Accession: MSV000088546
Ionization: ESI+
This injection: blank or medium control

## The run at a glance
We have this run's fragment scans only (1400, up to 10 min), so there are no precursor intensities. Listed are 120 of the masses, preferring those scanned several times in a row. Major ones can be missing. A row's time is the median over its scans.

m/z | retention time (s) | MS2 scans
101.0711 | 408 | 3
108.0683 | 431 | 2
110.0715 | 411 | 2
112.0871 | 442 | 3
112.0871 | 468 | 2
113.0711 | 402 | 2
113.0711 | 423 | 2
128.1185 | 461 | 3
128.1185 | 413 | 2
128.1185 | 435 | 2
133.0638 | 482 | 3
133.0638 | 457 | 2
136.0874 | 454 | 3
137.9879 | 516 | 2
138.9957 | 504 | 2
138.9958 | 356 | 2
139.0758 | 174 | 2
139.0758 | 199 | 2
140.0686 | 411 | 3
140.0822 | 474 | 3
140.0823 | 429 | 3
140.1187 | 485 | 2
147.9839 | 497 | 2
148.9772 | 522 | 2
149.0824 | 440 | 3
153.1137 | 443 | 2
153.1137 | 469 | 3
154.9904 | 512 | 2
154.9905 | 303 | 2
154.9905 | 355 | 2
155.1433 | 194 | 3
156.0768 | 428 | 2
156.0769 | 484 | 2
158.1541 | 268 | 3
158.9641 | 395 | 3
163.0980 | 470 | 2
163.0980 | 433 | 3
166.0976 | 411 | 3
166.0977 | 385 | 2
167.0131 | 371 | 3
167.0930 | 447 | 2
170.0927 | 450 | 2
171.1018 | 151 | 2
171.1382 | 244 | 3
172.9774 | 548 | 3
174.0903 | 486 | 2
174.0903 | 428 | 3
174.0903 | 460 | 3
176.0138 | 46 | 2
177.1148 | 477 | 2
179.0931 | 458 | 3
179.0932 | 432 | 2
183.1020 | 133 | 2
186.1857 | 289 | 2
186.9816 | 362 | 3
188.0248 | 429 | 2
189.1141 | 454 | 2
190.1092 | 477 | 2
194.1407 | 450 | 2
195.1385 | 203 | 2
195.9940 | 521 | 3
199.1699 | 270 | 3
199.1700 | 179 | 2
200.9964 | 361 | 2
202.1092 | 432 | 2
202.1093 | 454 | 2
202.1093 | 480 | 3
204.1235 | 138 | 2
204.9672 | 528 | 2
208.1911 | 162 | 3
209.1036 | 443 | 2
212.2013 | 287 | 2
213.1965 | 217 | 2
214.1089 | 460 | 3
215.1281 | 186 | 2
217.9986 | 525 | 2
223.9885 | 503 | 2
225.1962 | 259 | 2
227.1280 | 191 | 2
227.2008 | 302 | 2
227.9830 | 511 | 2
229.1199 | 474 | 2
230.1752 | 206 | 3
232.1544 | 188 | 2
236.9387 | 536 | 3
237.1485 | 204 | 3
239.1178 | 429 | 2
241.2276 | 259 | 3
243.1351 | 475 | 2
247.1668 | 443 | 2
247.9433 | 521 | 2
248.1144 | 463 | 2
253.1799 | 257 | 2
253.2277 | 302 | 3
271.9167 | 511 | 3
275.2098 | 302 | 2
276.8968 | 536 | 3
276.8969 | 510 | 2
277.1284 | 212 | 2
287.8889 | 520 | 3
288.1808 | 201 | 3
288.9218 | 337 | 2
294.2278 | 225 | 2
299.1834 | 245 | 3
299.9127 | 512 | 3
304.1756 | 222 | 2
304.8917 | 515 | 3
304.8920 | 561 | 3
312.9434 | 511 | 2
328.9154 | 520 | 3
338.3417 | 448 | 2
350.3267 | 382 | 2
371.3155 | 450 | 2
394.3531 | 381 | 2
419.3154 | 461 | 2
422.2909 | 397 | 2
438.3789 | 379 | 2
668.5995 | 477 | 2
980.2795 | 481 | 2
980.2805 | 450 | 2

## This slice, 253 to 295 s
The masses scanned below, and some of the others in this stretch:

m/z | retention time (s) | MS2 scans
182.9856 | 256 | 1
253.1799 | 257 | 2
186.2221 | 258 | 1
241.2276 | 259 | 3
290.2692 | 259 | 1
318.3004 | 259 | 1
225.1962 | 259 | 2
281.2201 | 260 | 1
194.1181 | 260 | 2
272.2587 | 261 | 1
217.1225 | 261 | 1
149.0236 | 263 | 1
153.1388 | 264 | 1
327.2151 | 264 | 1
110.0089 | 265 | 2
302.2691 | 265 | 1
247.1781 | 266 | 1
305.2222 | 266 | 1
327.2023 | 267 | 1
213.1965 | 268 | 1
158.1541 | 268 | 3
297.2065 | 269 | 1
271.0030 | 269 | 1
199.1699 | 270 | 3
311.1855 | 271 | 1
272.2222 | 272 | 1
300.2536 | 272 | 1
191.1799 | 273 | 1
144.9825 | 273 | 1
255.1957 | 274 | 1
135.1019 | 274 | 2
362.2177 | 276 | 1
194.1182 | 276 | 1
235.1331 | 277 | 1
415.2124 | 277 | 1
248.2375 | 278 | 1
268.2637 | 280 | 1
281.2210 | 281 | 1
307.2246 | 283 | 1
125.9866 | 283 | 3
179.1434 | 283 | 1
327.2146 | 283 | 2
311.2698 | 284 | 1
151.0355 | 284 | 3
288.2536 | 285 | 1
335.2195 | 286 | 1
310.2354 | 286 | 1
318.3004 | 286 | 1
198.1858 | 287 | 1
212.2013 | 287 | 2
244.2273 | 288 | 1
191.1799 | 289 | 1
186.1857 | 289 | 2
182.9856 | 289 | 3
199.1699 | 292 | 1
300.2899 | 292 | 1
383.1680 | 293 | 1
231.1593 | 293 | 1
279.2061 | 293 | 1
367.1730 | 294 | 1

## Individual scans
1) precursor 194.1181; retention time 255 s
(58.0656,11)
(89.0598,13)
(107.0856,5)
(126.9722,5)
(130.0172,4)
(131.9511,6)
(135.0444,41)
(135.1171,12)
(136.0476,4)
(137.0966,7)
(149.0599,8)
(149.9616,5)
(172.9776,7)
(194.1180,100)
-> Tentative composition C11H16NO2+. Confidence 0.66.
Annotated peaks:
- 58.0656 = C3H8N+
- 107.0856 = C8H11+ (C3H5NO2 lost)
- 135.0444 = C8H7O2+ (C3H9N lost)
- 135.1171 = C10H15+ (CHNO2 lost)
- 137.0966 = C9H13O+ (C2H3NO lost)
- 149.0599 = C9H9O2+ (C2H7N lost)
- 194.1180 = precursor
Chance of each structure for C11H16NO2 [M]+:
- 0.46 (3-carboxyphenyl)methyl-trimethylazanium, C[N+](C)(C)Cc1cccc(C(=O)O)c1
- 0.05 (4-carboxyphenyl)methyl-trimethylazanium, C[N+](C)(C)Cc1ccc(C(=O)O)cc1
- 0.49 none of these

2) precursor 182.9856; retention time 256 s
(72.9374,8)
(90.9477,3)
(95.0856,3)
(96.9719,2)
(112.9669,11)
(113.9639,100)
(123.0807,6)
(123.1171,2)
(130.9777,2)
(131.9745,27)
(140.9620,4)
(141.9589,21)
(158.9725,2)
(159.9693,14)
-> Likely inorganic or metal-containing ion. Confidence 0.80.

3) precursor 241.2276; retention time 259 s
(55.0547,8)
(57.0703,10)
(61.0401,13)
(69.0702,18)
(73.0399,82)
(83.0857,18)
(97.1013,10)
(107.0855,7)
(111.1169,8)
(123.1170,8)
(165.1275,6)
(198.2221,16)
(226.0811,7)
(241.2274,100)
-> C14H29N2O+; most likely C14H28N2O as [M+H]+. No structure assigned. Confidence 0.86.
Annotated peaks:
- 55.0547 = C4H7+
- 57.0703 = C4H9+
- 69.0702 = C5H9+
- 73.0399 = C2H5N2O+
- 83.0857 = C6H11+
- 97.1013 = C7H13+
- 107.0855 = C8H11+
- 111.1169 = C8H15+
- 123.1170 = C9H15+
- 198.2221 = C13H28N+ (HNCO lost)
- 241.2274 = precursor
Chance of each structure for C14H28N2O [M+H]+:
- 0.08 5,5-dipentyl-1,3-diazinan-2-one, CCCCCC1(CCCCC)CNC(=O)NC1
- 0.08 4-undecylimidazolidin-2-one, CCCCCCCCCCCC1CNC(=O)N1
- 0.84 none of these

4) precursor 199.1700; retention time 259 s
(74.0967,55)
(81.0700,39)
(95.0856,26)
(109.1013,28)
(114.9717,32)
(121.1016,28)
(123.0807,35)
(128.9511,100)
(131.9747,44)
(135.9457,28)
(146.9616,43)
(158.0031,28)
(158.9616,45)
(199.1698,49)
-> C12H23O2+; most likely C12H22O2 as [M+H]+. No structure assigned. Some main peaks are unassigned, so the spectrum may be mixed.

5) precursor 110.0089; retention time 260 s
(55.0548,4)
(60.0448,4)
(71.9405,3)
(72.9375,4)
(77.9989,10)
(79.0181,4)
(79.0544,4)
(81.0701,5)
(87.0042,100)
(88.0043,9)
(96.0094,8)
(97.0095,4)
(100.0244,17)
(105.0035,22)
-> Likely magnesium adduct ion: MgC3H4NO2+. Confidence 0.94.

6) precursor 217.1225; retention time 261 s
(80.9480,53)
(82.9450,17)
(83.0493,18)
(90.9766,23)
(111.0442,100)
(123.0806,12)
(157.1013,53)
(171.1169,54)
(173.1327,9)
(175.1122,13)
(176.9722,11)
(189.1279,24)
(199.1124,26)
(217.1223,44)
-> The ion is C14H17O2+. Confidence 0.99.
Annotated peaks:
- 83.0493 = C5H7O+
- 111.0442 = C6H7O2+
- 123.0806 = C8H11O+ (C6H6O lost)
- 157.1013 = C12H13+ (C2H4O2 lost)
- 171.1169 = C13H15+ (CH2O2 lost)
- 173.1327 = C13H17+ (CO2 lost)
- 175.1122 = C12H15O+ (C2H2O lost)
- 189.1279 = C13H17O+ (CO lost)
- 199.1124 = C14H15O+ (H2O lost)
- 217.1223 = precursor

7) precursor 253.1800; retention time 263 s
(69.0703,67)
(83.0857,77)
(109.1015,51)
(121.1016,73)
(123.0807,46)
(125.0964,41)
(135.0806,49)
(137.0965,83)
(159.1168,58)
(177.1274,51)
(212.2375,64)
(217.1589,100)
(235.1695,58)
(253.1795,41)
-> C15H25O3+; most likely C15H24O3 as [M+H]+. No structure assigned. Confidence 0.79.
Annotated peaks:
- 69.0703 = C5H9+
- 83.0857 = C6H11+
- 109.1015 = C8H13+
- 121.1016 = C9H13+
- 123.0807 = C8H11O+
- 125.0964 = C8H13O+
- 135.0806 = C9H11O+
- 137.0965 = C9H13O+
- 159.1168 = C12H15+
- 177.1274 = C12H17O+ (C3H8O2 lost)
- 217.1589 = C15H21O+ (2 H2O lost)
- 235.1695 = C15H23O2+ (H2O lost)
- 253.1795 = precursor

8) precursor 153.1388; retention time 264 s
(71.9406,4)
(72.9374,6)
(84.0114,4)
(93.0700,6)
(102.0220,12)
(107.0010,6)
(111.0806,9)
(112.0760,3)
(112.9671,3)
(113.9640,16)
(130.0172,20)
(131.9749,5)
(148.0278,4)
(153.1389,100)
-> The ion is C9H17N2+. This ion alone may not settle the call.

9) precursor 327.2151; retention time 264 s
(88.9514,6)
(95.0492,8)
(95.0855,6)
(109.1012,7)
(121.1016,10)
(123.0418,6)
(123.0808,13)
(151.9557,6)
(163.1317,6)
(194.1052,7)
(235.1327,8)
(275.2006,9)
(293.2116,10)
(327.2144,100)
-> Tentative composition C16H32NaO5+. This ion alone may not settle the call.

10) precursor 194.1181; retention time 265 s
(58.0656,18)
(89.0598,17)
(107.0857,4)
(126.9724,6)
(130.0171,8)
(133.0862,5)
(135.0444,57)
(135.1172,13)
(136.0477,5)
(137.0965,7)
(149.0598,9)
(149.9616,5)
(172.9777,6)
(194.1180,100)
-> Tentative composition C11H16NO2+. Confidence 0.66.
Annotated peaks:
- 58.0656 = C3H8N+
- 107.0857 = C8H11+ (C3H5NO2 lost)
- 135.0444 = C8H7O2+ (C3H9N lost)
- 135.1172 = C10H15+ (CHNO2 lost)
- 137.0965 = C9H13O+ (C2H3NO lost)
- 149.0598 = C9H9O2+ (C2H7N lost)
- 194.1180 = precursor
Chance of each structure for C11H16NO2 [M]+:
- 0.47 (3-carboxyphenyl)methyl-trimethylazanium, C[N+](C)(C)Cc1cccc(C(=O)O)c1
- 0.05 (4-carboxyphenyl)methyl-trimethylazanium, C[N+](C)(C)Cc1ccc(C(=O)O)cc1
- 0.48 none of these

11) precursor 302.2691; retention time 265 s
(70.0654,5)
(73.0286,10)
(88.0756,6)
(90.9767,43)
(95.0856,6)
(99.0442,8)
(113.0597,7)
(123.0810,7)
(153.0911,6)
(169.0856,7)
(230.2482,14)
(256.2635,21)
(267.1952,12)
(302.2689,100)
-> Tentative composition C17H36NO3+. A better scan would help confirm this. Confidence 0.82.
Annotated peaks:
- 70.0654 = C4H8N+
- 73.0286 = C3H5O2+
- 88.0756 = C4H10NO+
- 95.0856 = C7H11+
- 99.0442 = C5H7O2+
- 113.0597 = C6H9O2+
- 123.0810 = C8H11O+
- 153.0911 = C9H13O2+
- 230.2482 = C14H32NO+ (C3H4O2 lost)
- 256.2635 = C16H34NO+ (CH2O2 lost)
- 302.2689 = precursor

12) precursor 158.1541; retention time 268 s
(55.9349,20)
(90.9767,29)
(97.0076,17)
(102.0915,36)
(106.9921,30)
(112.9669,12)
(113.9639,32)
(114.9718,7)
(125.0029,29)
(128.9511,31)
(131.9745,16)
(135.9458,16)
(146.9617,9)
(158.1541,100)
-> The ion is C9H20NO+. A better scan would help confirm this. Some main peaks are unassigned, so the spectrum may be mixed.

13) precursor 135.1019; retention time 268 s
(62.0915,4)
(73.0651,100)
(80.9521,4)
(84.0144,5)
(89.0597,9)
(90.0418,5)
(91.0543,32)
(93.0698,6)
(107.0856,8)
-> [M+H]+ of C6H14O3, probably 2-(2-Ethoxyethoxy)ethanol, CCOCCOCCO. Confidence 0.78. Class: Organooxygen compounds. A better scan would help confirm this.
Annotated peaks:
- 73.0651 = C4H9O+ (*CCOCC)
- 89.0597 = C4H9O2+ (C2H6O lost)
Chance of each structure for C6H14O3 [M+H]+:
- 0.78 2-(2-Ethoxyethoxy)ethanol, CCOCCOCCO
- 0.22 none of these

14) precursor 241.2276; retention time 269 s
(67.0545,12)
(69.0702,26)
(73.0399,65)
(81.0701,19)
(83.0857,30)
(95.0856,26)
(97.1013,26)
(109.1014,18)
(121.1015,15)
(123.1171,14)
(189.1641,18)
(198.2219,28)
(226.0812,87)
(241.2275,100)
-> C14H29N2O+; most likely C14H28N2O as [M+H]+. No structure assigned. A better scan would help confirm this. Confidence 0.80.
Annotated peaks:
- 67.0545 = C5H7+
- 69.0702 = C5H9+
- 73.0399 = C2H5N2O+
- 81.0701 = C6H9+
- 83.0857 = C6H11+
- 95.0856 = C7H11+
- 97.1013 = C7H13+
- 109.1014 = C8H13+
- 121.1015 = C9H13+
- 123.1171 = C9H15+
- 198.2219 = C13H28N+ (HNCO lost)
- 241.2275 = precursor

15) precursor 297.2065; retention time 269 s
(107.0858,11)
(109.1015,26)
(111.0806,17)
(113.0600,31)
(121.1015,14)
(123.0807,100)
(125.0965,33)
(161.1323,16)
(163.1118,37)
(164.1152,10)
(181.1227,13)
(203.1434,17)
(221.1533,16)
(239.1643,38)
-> Tentative composition C17H29O4+. Confidence 0.79.
Annotated peaks:
- 107.0858 = C8H11+
- 109.1015 = C8H13+
- 111.0806 = C7H11O+
- 113.0600 = C6H9O2+
- 121.1015 = C9H13+
- 123.0807 = C8H11O+
- 125.0965 = C8H13O+
- 161.1323 = C12H17+
- 163.1118 = C11H15O+
- 181.1227 = C11H17O2+
- 203.1434 = C14H19O+
- 221.1533 = C14H21O2+ (C3H8O2 lost)
- 239.1643 = C14H23O3+ (C3H6O lost)

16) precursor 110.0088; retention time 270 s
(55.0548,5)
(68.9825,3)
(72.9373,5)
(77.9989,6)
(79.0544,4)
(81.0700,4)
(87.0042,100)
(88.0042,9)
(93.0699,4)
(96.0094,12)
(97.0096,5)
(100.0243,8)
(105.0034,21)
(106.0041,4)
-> Likely magnesium adduct ion: MgC3H4NO2+. Confidence 0.94.

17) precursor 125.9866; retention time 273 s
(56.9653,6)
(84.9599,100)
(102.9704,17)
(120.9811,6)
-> Likely calcium adduct ion: CaC3H4NO2+. Confidence 0.65.

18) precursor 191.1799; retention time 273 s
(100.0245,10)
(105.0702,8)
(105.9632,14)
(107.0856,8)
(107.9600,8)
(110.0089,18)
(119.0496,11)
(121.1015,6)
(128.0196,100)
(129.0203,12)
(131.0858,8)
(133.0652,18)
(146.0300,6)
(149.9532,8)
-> Tentative composition C14H23+. A better scan would help confirm this. Some main peaks are unassigned, so the spectrum may be mixed.

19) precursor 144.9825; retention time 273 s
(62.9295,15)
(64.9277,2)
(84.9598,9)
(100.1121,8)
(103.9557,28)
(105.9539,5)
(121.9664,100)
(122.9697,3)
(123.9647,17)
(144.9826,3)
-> Likely inorganic or metal-containing ion. Confidence 0.80.

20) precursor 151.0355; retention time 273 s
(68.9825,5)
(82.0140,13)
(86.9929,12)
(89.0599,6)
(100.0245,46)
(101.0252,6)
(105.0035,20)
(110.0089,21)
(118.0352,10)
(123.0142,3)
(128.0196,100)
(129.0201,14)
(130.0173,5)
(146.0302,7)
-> Likely magnesium adduct ion: MgC5H7N2O2+. Confidence 0.79.

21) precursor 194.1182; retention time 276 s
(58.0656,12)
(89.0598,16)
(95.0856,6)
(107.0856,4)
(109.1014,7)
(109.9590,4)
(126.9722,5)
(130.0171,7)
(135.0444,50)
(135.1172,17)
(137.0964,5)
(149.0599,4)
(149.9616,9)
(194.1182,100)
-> Tentative composition C11H16NO2+. Confidence 0.66.
Annotated peaks:
- 58.0656 = C3H8N+
- 95.0856 = C7H11+ (C4H5NO2 lost)
- 107.0856 = C8H11+ (C3H5NO2 lost)
- 109.1014 = C8H13+ (C3H3NO2 lost)
- 135.0444 = C8H7O2+ (C3H9N lost)
- 135.1172 = C10H15+ (CHNO2 lost)
- 137.0964 = C9H13O+ (C2H3NO lost)
- 149.0599 = C9H9O2+ (C2H7N lost)
- 194.1182 = precursor
Chance of each structure for C11H16NO2 [M]+:
- 0.46 (3-carboxyphenyl)methyl-trimethylazanium, C[N+](C)(C)Cc1cccc(C(=O)O)c1
- 0.05 (4-carboxyphenyl)methyl-trimethylazanium, C[N+](C)(C)Cc1ccc(C(=O)O)cc1
- 0.49 none of these

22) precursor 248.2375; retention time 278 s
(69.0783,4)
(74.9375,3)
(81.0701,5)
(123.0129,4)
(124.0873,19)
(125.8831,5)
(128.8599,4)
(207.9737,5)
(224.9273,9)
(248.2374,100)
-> Small ions: 81.0701 C6H9+.

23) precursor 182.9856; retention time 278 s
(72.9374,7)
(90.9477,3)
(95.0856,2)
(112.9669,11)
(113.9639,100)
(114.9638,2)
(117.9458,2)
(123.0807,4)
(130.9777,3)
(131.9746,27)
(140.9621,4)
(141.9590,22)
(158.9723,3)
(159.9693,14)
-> Likely inorganic or metal-containing ion. Confidence 0.80.

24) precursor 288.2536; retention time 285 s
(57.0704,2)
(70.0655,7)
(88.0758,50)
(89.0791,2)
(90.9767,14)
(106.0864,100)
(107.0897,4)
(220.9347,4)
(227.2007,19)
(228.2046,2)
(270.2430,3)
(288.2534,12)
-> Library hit: Lauryl diethanolamide; C16H33NO3; [M+H]+; CCCCCCCCCCCC(=O)N(CCO)CCO. Chain, branch and double-bond positions are not determined. Belongs to Lipids and lipid-like molecules / Fatty Acyls.
Annotated peaks:
- 57.0704 = C4H9+
- 70.0655 = C4H8N+
- 88.0758 = C4H10NO+
- 106.0864 = C4H12NO2+
- 227.2007 = C14H27O2+ (C2H7NO lost)
- 270.2430 = C16H32NO2+ (H2O lost)
- 288.2534 = precursor

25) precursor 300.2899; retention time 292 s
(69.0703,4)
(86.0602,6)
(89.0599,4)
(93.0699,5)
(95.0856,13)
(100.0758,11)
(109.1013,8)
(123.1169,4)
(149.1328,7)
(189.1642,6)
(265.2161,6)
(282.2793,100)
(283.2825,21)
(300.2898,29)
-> C18H38NO2+; most likely C18H37NO2 as [M+H]+. No structure assigned. Confidence 0.72.
Annotated peaks:
- 86.0602 = C4H8NO+
- 93.0699 = C7H9+
- 95.0856 = C7H11+
- 100.0758 = C5H10NO+
- 109.1013 = C8H13+
- 149.1328 = C11H17+
- 282.2793 = C18H36NO+ (H2O lost)
- 300.2898 = precursor

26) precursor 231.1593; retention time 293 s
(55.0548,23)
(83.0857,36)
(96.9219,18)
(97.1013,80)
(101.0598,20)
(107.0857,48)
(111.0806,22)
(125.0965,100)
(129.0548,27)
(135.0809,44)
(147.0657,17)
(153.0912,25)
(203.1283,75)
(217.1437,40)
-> C12H23O4+; most likely C12H22O4 as [M+H]+. No structure assigned. Confidence 0.95. Class: Fatty Acyls.
Annotated peaks:
- 55.0548 = C4H7+
- 83.0857 = C6H11+
- 97.1013 = C7H13+
- 101.0598 = C5H9O2+
- 107.0857 = C8H11+
- 111.0806 = C7H11O+
- 125.0965 = C8H13O+
- 129.0548 = C6H9O3+
- 135.0809 = C9H11O+
- 147.0657 = C6H11O4+ (C6H12 lost)
- 153.0912 = C9H13O2+
- 203.1283 = C10H19O4+ (C2H4 lost)
- 217.1437 = C11H21O4+ (CH2 lost)

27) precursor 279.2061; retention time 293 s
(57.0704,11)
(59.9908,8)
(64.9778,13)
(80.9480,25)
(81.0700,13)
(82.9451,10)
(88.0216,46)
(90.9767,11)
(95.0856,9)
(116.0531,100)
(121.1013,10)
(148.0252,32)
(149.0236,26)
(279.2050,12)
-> Small ions: 121.1013 C9H13+, 95.0856 C7H11+, 81.0700 C6H9+, 57.0704 C4H9+.

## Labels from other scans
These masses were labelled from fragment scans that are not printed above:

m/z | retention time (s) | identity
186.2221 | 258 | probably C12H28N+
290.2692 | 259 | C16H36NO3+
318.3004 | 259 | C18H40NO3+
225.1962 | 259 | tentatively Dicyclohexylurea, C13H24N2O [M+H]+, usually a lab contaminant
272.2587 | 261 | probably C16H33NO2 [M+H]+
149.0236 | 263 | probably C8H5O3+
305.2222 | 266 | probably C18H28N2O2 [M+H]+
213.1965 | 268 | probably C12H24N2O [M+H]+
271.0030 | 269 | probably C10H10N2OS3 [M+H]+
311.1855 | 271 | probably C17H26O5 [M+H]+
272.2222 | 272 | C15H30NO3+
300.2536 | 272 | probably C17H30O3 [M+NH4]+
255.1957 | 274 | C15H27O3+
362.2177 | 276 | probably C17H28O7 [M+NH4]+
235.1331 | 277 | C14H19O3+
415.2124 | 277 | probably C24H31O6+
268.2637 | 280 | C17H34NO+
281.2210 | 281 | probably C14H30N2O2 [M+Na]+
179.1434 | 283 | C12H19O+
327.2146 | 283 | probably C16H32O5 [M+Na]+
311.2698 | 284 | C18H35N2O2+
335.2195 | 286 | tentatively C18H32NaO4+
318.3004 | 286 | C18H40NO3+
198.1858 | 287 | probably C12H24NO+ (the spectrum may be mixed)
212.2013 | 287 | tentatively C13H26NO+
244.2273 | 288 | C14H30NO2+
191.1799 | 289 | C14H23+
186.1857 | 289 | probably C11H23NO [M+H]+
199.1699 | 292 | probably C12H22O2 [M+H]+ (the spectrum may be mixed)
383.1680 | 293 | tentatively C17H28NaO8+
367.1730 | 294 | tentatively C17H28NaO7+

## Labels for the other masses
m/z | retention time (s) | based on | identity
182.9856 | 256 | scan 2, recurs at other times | probably an inorganic or metal-containing ion (perhaps background, or a peak's tail)
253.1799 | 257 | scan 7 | probably C15H24O3 [M+H]+
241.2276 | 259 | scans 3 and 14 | probably C14H28N2O [M+H]+
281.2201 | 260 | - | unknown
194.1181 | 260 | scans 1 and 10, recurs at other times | tentatively C11H16NO2+ (perhaps background, or a peak's tail)
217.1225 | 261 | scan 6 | C14H17O2+
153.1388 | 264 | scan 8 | probably C9H17N2+
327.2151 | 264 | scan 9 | tentatively C16H32NaO5+
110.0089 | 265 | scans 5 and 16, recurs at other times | probably a magnesium adduct ion (perhaps background, or a peak's tail)
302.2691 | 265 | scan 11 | tentatively C17H36NO3+
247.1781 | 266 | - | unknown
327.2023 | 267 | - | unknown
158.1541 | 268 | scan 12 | probably C9H20NO+ (the spectrum may be mixed)
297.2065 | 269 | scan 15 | tentatively C17H29O4+
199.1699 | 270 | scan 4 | probably C12H22O2 [M+H]+ (the spectrum may be mixed)
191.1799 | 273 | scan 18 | tentatively C14H23+ (the spectrum may be mixed)
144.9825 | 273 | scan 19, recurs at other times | probably an inorganic or metal-containing ion (perhaps background, or a peak's tail)
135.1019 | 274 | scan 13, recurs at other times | likely 2-(2-Ethoxyethoxy)ethanol, C6H14O3 [M+H]+, usually a lab contaminant (perhaps background, or a peak's tail)
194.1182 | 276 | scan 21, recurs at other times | tentatively C11H16NO2+ (perhaps background, or a peak's tail)
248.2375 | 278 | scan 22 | unknown
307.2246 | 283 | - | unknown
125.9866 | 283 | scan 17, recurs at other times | probably a calcium adduct ion (perhaps background, or a peak's tail)
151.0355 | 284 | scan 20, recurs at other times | probably a magnesium adduct ion (perhaps background, or a peak's tail)
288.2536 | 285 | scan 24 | putatively Lauryl diethanolamide or an isomer, C16H33NO3 [M+H]+, usually a lab contaminant
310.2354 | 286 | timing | probably [M+Na]+ of the molecule that gives 288.2536 (putatively Lauryl diethanolamide or an isomer), usually a lab contaminant
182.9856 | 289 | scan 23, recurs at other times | probably an inorganic or metal-containing ion (perhaps background, or a peak's tail)
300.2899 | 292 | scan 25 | probably C18H37NO2 [M+H]+
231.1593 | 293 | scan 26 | probably C12H22O4 [M+H]+
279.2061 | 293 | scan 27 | unknown

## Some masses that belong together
- At 285 s, 2 masses probably come from one molecule, putatively Lauryl diethanolamide or an isomer (C16H33NO3), usually a lab contaminant: 288.2536 [M+H]+ and 310.2354 [M+Na]+.